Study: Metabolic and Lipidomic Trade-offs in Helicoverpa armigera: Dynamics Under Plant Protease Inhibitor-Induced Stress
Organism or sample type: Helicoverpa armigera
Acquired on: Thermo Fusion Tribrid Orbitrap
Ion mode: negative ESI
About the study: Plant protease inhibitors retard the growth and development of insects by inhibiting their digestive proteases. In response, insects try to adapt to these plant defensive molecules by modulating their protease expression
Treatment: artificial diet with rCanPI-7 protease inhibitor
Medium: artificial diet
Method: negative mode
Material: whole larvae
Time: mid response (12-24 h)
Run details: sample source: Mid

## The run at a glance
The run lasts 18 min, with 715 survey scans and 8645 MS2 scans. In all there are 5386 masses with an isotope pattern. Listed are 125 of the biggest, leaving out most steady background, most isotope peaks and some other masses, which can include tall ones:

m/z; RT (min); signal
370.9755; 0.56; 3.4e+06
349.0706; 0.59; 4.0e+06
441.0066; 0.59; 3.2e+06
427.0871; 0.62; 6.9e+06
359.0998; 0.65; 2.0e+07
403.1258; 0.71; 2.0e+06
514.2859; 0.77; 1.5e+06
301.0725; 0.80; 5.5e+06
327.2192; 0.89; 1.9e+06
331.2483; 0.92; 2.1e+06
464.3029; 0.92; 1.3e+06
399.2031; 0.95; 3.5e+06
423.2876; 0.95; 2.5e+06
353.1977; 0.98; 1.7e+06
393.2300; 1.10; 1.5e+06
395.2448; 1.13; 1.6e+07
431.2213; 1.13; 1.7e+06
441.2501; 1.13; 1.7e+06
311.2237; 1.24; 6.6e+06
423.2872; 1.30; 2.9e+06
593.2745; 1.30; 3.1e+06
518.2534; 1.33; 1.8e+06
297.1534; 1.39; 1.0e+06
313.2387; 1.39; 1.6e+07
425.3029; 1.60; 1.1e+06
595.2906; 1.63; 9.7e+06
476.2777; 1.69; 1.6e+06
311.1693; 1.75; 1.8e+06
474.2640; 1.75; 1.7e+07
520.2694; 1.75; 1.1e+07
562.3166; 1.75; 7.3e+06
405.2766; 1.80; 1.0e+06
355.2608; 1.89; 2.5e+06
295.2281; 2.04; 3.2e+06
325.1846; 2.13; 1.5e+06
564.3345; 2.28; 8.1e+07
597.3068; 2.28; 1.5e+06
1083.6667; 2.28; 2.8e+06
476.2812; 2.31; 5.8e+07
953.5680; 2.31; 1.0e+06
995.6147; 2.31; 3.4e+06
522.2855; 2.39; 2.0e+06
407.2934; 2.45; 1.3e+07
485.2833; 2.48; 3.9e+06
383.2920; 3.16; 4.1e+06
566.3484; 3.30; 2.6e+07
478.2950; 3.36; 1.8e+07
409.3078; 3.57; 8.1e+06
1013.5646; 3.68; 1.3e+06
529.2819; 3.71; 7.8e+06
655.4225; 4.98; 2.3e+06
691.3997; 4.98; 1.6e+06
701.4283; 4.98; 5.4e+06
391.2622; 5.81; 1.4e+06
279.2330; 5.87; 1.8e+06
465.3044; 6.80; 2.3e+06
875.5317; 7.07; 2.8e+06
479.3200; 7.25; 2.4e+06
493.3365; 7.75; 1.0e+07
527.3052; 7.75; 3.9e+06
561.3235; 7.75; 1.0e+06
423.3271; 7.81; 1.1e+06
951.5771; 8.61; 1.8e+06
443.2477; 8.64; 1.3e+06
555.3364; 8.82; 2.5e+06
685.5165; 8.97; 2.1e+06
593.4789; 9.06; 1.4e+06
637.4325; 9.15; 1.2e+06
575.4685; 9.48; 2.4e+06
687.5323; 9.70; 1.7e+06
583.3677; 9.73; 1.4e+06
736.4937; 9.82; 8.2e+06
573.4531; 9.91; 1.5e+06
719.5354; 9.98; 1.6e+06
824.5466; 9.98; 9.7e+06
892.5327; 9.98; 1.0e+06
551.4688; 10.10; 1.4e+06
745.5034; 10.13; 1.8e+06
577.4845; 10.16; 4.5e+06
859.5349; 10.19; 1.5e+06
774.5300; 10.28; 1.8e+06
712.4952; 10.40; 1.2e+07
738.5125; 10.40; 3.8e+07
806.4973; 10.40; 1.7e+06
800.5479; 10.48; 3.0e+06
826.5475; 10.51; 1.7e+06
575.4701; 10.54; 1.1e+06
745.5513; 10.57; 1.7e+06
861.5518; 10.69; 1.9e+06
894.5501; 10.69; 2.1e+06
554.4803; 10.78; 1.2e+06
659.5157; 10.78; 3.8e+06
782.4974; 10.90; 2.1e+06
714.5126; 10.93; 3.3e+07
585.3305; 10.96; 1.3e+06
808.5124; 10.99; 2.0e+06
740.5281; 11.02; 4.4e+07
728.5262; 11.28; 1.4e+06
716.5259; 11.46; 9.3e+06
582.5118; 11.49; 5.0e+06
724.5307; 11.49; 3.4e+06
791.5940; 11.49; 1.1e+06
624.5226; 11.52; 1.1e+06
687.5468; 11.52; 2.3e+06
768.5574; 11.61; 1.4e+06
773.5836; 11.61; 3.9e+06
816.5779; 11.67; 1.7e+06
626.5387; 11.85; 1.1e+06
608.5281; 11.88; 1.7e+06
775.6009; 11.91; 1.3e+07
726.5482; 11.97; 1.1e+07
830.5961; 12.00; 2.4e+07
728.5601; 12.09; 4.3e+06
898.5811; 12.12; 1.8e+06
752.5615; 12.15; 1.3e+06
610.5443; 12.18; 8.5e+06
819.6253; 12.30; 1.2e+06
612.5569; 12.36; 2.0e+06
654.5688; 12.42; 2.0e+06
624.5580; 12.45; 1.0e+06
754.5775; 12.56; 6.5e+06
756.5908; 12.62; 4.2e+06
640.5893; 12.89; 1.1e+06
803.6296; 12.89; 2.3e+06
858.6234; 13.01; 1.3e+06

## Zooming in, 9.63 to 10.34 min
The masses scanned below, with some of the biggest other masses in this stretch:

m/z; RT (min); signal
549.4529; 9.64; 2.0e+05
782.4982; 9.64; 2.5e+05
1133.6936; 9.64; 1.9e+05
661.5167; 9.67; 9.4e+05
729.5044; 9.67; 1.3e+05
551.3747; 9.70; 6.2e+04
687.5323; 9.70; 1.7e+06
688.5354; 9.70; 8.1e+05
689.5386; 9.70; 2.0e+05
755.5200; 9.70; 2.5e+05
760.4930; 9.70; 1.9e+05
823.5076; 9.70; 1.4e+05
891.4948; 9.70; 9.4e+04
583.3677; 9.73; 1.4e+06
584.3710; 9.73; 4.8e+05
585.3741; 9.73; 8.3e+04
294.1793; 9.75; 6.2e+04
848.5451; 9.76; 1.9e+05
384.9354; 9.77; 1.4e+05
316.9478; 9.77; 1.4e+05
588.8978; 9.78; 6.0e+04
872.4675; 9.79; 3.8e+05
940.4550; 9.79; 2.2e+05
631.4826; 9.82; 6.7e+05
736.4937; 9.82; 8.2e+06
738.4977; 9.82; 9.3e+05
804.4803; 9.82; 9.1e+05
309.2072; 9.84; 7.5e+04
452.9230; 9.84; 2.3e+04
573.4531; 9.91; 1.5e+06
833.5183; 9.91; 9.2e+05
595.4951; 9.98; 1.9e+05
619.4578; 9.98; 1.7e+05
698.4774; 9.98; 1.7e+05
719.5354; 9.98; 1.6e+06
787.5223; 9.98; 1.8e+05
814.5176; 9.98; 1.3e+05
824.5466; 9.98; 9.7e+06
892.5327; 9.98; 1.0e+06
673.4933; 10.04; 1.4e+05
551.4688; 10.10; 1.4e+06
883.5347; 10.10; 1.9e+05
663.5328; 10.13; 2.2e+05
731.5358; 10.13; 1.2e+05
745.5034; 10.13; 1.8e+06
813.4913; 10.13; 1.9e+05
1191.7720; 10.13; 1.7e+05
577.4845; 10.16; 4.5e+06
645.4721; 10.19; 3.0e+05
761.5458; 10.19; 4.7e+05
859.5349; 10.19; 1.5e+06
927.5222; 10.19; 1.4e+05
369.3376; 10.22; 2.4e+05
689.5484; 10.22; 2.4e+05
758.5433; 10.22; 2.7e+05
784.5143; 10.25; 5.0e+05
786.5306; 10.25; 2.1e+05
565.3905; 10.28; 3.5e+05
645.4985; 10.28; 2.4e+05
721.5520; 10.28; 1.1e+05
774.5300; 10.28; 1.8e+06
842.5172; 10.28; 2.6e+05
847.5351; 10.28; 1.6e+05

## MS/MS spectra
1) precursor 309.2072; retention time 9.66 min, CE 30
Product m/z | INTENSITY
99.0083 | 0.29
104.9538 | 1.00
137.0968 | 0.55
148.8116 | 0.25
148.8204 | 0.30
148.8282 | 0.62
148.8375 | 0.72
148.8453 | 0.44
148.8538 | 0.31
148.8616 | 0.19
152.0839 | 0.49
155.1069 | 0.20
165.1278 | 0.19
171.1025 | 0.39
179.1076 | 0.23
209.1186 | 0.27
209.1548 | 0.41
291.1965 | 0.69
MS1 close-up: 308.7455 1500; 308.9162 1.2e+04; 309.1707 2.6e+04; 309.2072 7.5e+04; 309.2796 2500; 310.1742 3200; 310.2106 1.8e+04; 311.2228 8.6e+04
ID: Precursor loses H2O to 291.1965. Composition C18H29O4-; not identified further. Much of the strong signal is not assigned to this ion.

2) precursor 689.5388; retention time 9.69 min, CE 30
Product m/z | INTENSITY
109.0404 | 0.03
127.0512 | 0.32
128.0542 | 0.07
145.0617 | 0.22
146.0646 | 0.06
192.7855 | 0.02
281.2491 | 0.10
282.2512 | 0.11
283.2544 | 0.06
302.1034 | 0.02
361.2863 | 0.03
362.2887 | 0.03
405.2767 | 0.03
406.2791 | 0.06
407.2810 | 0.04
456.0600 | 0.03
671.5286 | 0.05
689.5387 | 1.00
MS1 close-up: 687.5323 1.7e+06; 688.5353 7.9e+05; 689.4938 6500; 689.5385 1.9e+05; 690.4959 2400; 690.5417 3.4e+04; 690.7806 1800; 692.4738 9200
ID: Precursor loses H2O to 671.5286. Likely formula C41H72N2O6 ([M-H]-, ion C41H71N2O6-). The selected precursor is its M+2 isotope peak. Estimated probability 0.71.

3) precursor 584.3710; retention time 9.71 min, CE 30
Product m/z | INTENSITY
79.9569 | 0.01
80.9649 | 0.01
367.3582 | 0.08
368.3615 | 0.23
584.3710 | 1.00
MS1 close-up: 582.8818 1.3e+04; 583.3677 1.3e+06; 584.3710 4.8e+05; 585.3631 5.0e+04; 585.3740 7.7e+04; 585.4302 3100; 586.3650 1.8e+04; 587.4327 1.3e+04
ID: Ion formula probably C32H55O7S-. The selected precursor is its M+1 isotope peak.

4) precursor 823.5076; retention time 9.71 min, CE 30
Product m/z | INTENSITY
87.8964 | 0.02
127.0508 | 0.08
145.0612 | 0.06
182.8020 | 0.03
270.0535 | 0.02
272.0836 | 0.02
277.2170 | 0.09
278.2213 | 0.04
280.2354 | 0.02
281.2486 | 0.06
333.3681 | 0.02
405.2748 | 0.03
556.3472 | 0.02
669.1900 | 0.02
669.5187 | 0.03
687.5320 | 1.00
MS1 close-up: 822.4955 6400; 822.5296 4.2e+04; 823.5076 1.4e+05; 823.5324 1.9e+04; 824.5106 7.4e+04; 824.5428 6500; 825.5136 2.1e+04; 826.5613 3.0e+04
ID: No confident formula. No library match.

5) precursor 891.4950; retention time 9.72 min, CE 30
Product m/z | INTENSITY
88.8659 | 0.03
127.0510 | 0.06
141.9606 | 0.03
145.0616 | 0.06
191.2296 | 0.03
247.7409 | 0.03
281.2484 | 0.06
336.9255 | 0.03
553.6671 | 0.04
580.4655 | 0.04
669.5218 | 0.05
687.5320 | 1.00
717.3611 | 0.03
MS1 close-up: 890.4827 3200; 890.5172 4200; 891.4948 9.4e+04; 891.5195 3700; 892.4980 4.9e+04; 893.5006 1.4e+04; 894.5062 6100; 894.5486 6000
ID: No confident formula. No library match.

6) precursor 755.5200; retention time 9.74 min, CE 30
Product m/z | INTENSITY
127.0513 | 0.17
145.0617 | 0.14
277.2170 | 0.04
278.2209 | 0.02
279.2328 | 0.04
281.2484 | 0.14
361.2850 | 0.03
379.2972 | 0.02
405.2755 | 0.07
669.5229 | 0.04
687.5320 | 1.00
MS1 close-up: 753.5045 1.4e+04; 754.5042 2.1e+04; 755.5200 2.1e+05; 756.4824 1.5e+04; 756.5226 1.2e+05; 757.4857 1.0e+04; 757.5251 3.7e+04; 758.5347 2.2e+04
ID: Likely formula C41H72N2O6 ([M-H+HCOONa]-, ion C42H72N2NaO8-). This ion alone may not settle the call. Estimated probability 0.81.

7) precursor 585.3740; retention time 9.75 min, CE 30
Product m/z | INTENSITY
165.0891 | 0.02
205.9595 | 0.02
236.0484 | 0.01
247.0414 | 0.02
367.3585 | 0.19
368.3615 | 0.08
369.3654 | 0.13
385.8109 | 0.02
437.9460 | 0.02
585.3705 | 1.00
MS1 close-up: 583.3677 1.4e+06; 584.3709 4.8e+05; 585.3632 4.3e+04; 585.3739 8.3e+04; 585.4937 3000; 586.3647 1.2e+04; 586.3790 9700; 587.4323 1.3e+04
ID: Ion formula probably C32H55O7S-. The selected precursor is its M+2 isotope peak.

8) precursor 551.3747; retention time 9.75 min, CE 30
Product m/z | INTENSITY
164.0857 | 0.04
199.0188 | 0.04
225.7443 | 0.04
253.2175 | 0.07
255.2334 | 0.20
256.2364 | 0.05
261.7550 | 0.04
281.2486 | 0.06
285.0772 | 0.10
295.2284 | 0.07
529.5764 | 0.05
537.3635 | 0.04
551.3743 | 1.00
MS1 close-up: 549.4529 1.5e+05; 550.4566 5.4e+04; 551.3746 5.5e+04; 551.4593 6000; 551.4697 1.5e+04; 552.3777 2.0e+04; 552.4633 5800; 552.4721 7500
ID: Ion formula probably C35H51O5-. Estimated probability 0.79.

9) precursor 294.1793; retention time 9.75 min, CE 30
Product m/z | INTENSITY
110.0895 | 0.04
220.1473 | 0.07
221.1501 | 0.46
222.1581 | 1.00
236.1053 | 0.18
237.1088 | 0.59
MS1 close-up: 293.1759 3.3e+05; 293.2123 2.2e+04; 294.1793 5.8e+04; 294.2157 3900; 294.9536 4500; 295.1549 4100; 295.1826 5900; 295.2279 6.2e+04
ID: Composition C17H25O4-; not identified further. The selected precursor is its M+1 isotope peak.

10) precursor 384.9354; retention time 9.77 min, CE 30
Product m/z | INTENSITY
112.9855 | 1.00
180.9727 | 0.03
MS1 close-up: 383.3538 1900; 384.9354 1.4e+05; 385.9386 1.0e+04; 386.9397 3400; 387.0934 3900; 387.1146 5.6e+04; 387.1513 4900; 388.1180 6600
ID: Reads as inorganic or metal-containing ion. Estimated probability 0.65.

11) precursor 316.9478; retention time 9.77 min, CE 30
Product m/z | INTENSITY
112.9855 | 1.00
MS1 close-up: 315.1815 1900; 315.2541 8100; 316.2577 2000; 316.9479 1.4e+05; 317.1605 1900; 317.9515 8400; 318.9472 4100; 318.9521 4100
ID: Reads as inorganic or metal-containing ion. Estimated probability 0.65.

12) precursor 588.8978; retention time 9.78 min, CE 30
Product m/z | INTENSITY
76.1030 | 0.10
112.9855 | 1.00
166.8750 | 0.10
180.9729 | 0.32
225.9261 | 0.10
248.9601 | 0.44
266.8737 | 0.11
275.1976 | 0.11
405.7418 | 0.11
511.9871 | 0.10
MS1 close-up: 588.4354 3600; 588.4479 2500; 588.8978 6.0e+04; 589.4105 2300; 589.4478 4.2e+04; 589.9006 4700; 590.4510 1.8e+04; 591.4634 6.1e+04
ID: Reads as inorganic or metal-containing ion. Estimated probability 0.80.

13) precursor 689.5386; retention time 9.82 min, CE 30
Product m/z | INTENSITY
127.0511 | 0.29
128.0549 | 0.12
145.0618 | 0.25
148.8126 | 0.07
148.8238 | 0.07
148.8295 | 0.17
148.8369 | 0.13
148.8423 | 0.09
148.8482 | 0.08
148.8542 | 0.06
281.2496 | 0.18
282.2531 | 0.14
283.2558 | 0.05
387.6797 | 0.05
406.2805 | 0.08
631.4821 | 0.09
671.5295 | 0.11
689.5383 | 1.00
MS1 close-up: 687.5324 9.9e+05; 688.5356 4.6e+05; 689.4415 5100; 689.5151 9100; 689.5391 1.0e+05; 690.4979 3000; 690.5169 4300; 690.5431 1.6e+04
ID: Precursor loses H2O to 671.5295. Ion formula probably C41H71N2O6-. The selected precursor is its M+2 isotope peak.

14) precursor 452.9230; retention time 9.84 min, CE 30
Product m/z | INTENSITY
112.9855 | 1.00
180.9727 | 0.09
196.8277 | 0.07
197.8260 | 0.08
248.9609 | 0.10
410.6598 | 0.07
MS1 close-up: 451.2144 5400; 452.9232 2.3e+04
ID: Reads as inorganic or metal-containing ion. Estimated probability 0.80.

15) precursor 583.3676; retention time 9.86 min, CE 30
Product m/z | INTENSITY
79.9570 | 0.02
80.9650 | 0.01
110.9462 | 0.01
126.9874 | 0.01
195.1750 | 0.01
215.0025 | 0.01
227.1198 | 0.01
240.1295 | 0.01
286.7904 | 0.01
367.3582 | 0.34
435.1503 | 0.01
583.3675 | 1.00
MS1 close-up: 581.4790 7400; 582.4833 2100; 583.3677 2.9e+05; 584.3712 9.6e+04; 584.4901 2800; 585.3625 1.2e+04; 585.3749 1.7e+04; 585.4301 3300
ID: Likely formula C32H56O7S ([M-H]-, ion C32H55O7S-). Estimated probability 0.90.
Candidates for C32H56O7S [M-H]-, with the chance of each:
CCCCCCCCCCCCCCCCCCCCCCCC(=O)OCCc1ccc(O)c(OS(=O)(=O)O)c1 (in silico) (0.11)
CCCCCCCCCCCCCCCCCCCCCCCC(=O)OCCc1ccc(OS(=O)(=O)O)c(O)c1 (in silico) (0.03)
something else (0.86)

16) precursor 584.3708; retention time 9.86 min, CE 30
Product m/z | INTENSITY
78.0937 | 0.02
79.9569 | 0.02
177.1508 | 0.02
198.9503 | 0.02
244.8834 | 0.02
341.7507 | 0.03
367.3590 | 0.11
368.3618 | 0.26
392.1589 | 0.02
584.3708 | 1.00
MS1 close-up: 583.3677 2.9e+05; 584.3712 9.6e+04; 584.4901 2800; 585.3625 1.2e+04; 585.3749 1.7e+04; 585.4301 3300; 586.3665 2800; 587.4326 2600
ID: Ion formula probably C32H55O7S-. The selected precursor is its M+1 isotope peak.

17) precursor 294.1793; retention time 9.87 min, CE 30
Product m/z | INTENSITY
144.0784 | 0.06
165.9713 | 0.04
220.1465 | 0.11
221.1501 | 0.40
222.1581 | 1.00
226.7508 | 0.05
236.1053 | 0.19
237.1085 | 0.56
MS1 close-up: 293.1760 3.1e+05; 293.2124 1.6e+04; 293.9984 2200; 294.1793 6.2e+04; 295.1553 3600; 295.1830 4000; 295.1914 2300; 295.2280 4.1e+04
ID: Composition C17H25O4-; not identified further. The selected precursor is its M+1 isotope peak.

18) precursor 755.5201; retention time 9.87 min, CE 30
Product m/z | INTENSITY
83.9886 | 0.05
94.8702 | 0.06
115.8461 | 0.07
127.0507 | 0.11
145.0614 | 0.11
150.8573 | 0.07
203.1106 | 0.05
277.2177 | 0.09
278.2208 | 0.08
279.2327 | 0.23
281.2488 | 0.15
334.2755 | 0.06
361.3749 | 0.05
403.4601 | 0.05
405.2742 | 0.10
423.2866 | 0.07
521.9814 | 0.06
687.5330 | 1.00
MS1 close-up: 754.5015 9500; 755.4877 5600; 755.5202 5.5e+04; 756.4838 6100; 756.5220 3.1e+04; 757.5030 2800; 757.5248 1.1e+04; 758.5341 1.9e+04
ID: Likely formula C41H72N2O6 ([M-H+HCOONa]-, ion C42H72N2NaO8-). This ion alone may not settle the call. Estimated probability 0.71.

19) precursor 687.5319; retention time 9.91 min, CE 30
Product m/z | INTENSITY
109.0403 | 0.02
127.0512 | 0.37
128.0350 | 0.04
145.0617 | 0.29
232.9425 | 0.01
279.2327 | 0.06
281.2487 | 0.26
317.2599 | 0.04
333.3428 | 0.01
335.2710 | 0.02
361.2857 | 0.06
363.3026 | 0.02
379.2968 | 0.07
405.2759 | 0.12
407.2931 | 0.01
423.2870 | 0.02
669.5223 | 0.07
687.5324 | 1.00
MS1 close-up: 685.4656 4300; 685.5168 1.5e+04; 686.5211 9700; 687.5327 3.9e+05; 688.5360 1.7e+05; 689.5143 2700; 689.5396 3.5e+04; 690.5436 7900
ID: Elutes with scan 6, and together they fit one molecule, C41H72N2O6, as [M-H+HCOONa]- there and [M-H]- here. That would make the ion C41H71N2O6-.

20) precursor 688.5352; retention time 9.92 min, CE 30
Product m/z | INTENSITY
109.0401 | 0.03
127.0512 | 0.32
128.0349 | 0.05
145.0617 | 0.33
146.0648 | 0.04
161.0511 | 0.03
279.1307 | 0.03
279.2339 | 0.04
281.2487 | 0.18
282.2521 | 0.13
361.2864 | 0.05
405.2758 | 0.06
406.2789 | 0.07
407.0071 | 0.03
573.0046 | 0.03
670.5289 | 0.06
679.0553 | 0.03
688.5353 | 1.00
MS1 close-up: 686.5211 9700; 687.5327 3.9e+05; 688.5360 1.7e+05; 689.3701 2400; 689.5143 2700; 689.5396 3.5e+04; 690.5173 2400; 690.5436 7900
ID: Ion formula probably C41H71N2O6-. The selected precursor is its M+1 isotope peak. Estimated probability 0.78.

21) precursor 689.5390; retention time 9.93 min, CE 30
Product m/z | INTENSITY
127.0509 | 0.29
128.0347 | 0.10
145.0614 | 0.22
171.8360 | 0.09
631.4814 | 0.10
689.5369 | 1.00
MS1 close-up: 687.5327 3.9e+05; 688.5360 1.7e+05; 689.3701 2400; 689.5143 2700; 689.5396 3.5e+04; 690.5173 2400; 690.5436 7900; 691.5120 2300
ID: Likely formula C41H72N2O6 ([M-H]-, ion C41H71N2O6-). The selected precursor is its M+2 isotope peak. Estimated probability 0.71.

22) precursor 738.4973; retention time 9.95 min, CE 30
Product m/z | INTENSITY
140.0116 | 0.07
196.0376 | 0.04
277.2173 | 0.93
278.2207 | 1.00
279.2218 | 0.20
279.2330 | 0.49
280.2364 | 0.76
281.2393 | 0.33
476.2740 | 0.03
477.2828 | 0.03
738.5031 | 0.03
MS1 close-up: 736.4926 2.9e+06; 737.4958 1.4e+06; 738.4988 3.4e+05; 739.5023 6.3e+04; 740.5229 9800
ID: Ion formula probably C41H71NO8P-. The selected precursor is its M+2 isotope peak.

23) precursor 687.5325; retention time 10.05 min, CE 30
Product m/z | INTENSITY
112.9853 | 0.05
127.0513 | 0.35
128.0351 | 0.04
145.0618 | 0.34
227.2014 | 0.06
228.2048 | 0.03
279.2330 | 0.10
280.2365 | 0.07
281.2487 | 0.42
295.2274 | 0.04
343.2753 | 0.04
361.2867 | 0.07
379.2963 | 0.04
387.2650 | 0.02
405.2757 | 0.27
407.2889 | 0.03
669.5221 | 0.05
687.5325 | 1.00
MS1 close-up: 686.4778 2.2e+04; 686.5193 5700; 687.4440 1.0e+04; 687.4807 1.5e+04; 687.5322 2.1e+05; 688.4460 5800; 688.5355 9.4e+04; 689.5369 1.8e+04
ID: This mass peaks at the same time as that of scan 6, and the two masses fit one molecule, C41H72N2O6, as [M-H+HCOONa]- there and [M-H]- here. That would make the ion C41H71N2O6-.

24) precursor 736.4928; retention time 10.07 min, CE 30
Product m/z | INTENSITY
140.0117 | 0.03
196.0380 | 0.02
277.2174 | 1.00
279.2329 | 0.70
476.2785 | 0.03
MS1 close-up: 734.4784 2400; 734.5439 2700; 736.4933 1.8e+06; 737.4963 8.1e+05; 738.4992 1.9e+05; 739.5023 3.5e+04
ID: PE 18:2_18:3, C41H72NO8P, [M-H]-; phosphatidylethanolamine by its class-specific fragments.

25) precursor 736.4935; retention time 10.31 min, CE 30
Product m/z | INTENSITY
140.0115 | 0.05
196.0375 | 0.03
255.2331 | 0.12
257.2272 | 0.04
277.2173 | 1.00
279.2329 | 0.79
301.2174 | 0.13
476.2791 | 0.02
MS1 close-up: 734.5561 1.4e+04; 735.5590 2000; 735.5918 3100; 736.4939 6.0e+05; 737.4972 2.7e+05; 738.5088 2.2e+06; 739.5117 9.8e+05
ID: Lipid: PE 18:2_18:3 (C41H72NO8P, [M-H]-).

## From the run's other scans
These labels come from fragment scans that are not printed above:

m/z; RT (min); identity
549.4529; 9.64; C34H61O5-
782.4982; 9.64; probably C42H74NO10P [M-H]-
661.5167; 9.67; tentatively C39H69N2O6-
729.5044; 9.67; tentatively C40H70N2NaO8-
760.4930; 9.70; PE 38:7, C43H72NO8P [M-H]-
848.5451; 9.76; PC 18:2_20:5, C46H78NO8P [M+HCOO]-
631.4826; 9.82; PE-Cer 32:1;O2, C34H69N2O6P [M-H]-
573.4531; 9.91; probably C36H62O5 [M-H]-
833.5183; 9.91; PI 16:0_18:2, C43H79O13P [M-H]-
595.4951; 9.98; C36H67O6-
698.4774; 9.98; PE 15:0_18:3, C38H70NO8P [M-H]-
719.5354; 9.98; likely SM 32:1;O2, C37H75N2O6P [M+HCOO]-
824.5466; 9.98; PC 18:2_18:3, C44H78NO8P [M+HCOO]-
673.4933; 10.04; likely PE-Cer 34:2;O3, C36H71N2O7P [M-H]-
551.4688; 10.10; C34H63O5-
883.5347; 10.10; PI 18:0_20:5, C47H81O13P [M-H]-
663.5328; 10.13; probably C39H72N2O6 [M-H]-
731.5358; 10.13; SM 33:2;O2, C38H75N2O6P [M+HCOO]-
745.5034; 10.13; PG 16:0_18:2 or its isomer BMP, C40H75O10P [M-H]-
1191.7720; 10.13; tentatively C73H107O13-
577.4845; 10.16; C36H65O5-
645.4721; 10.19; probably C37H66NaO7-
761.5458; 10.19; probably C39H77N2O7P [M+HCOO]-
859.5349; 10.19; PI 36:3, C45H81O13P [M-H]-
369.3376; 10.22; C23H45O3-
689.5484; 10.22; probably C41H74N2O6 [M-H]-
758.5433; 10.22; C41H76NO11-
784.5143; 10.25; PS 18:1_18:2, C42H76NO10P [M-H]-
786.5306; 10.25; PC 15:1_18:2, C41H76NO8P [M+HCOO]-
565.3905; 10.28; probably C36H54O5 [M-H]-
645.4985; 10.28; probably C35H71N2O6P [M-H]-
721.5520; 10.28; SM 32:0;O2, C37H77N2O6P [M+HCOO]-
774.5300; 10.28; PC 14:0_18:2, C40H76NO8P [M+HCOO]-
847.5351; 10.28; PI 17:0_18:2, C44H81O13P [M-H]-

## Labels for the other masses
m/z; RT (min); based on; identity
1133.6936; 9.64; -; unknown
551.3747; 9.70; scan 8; tentatively C35H51O5-
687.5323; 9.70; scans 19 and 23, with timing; probably [M-H]- of the molecule that gives 755.5200 (C41H72N2O6)
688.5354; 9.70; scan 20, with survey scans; probably an isotope peak of 687.5323
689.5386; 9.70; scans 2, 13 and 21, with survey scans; probably an isotope peak of 687.5323
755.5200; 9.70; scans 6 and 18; probably C41H72N2O6 [M-H+HCOONa]-
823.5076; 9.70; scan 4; unknown
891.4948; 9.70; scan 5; unknown
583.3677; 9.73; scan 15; probably C32H56O7S [M-H]-
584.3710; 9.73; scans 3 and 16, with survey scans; probably an isotope peak of 583.3677
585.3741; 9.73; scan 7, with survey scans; probably an isotope peak of 583.3677
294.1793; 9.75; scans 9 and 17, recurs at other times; perhaps an isotope peak of C17H25O4- (perhaps background, or a peak's tail)
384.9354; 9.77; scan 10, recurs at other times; probably an inorganic or metal-containing ion (perhaps background, or a peak's tail)
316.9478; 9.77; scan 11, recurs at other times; probably an inorganic or metal-containing ion (perhaps background, or a peak's tail)
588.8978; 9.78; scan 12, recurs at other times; probably an inorganic or metal-containing ion (perhaps background, or a peak's tail)
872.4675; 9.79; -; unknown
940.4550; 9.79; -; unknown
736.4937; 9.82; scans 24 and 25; PE 18:2_18:3, C41H72NO8P [M-H]-
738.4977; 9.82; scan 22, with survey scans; probably an isotope peak of 736.4937
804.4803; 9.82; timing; probably [M-H+HCOONa]- of the molecule that gives 736.4937 (PE 18:2_18:3)
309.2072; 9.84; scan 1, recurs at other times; probably C18H29O4- (the spectrum may be mixed) (perhaps background, or a peak's tail)
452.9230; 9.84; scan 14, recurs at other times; probably an inorganic or metal-containing ion (perhaps background, or a peak's tail)
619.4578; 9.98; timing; probably [M+HCOO]- of the molecule that gives 573.4531 (C36H62O5)
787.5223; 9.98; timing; probably [M+HCOO+HCOONa]- of the molecule that gives 719.5354 (likely SM 32:1;O2)
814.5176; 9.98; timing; probably [M+Cl]- of the molecule that gives 824.5466 (PC 18:2_18:3)
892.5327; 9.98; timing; probably [M+HCOO+HCOONa]- of the molecule that gives 824.5466 (PC 18:2_18:3)
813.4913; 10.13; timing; probably [M-H+HCOONa]- of the molecule that gives 745.5034 (PG 16:0_18:2 or its isomer BMP)
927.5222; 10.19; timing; probably [M-H+HCOONa]- of the molecule that gives 859.5349 (PI 36:3)
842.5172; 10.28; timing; probably [M+HCOO+HCOONa]- of the molecule that gives 774.5300 (PC 14:0_18:2)

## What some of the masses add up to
- At 9.70 min, 2 masses probably come from one molecule, C41H72N2O6: 755.5200 [M-H+HCOONa]- and 687.5323 [M-H]-.
- At 9.82 min, 2 masses probably come from one molecule, PE 18:2_18:3 (C41H72NO8P): 736.4937 [M-H]- and 804.4803 [M-H+HCOONa]-.
- At 9.91 min, 2 masses probably come from one molecule, C36H62O5: 573.4531 [M-H]- and 619.4578 [M+HCOO]-.
- At 9.98 min, 3 masses probably come from one molecule, PC 18:2_18:3 (C44H78NO8P): 824.5466 [M+HCOO]-, 814.5176 [M+Cl]- and 892.5327 [M+HCOO+HCOONa]-.
- At 9.98 min, 2 masses probably come from one molecule, likely SM 32:1;O2 (C37H75N2O6P): 719.5354 [M+HCOO]- and 787.5223 [M+HCOO+HCOONa]-.
- At 10.13 min, 2 masses probably come from one molecule, PG 16:0_18:2 or its isomer BMP (C40H75O10P): 745.5034 [M-H]- and 813.4913 [M-H+HCOONa]-.
- At 10.19 min, 2 masses probably come from one molecule, PI 36:3 (C45H81O13P): 859.5349 [M-H]- and 927.5222 [M-H+HCOONa]-.
- At 10.28 min, 2 masses probably come from one molecule, PC 14:0_18:2 (C40H76NO8P): 774.5300 [M+HCOO]- and 842.5172 [M+HCOO+HCOONa]-.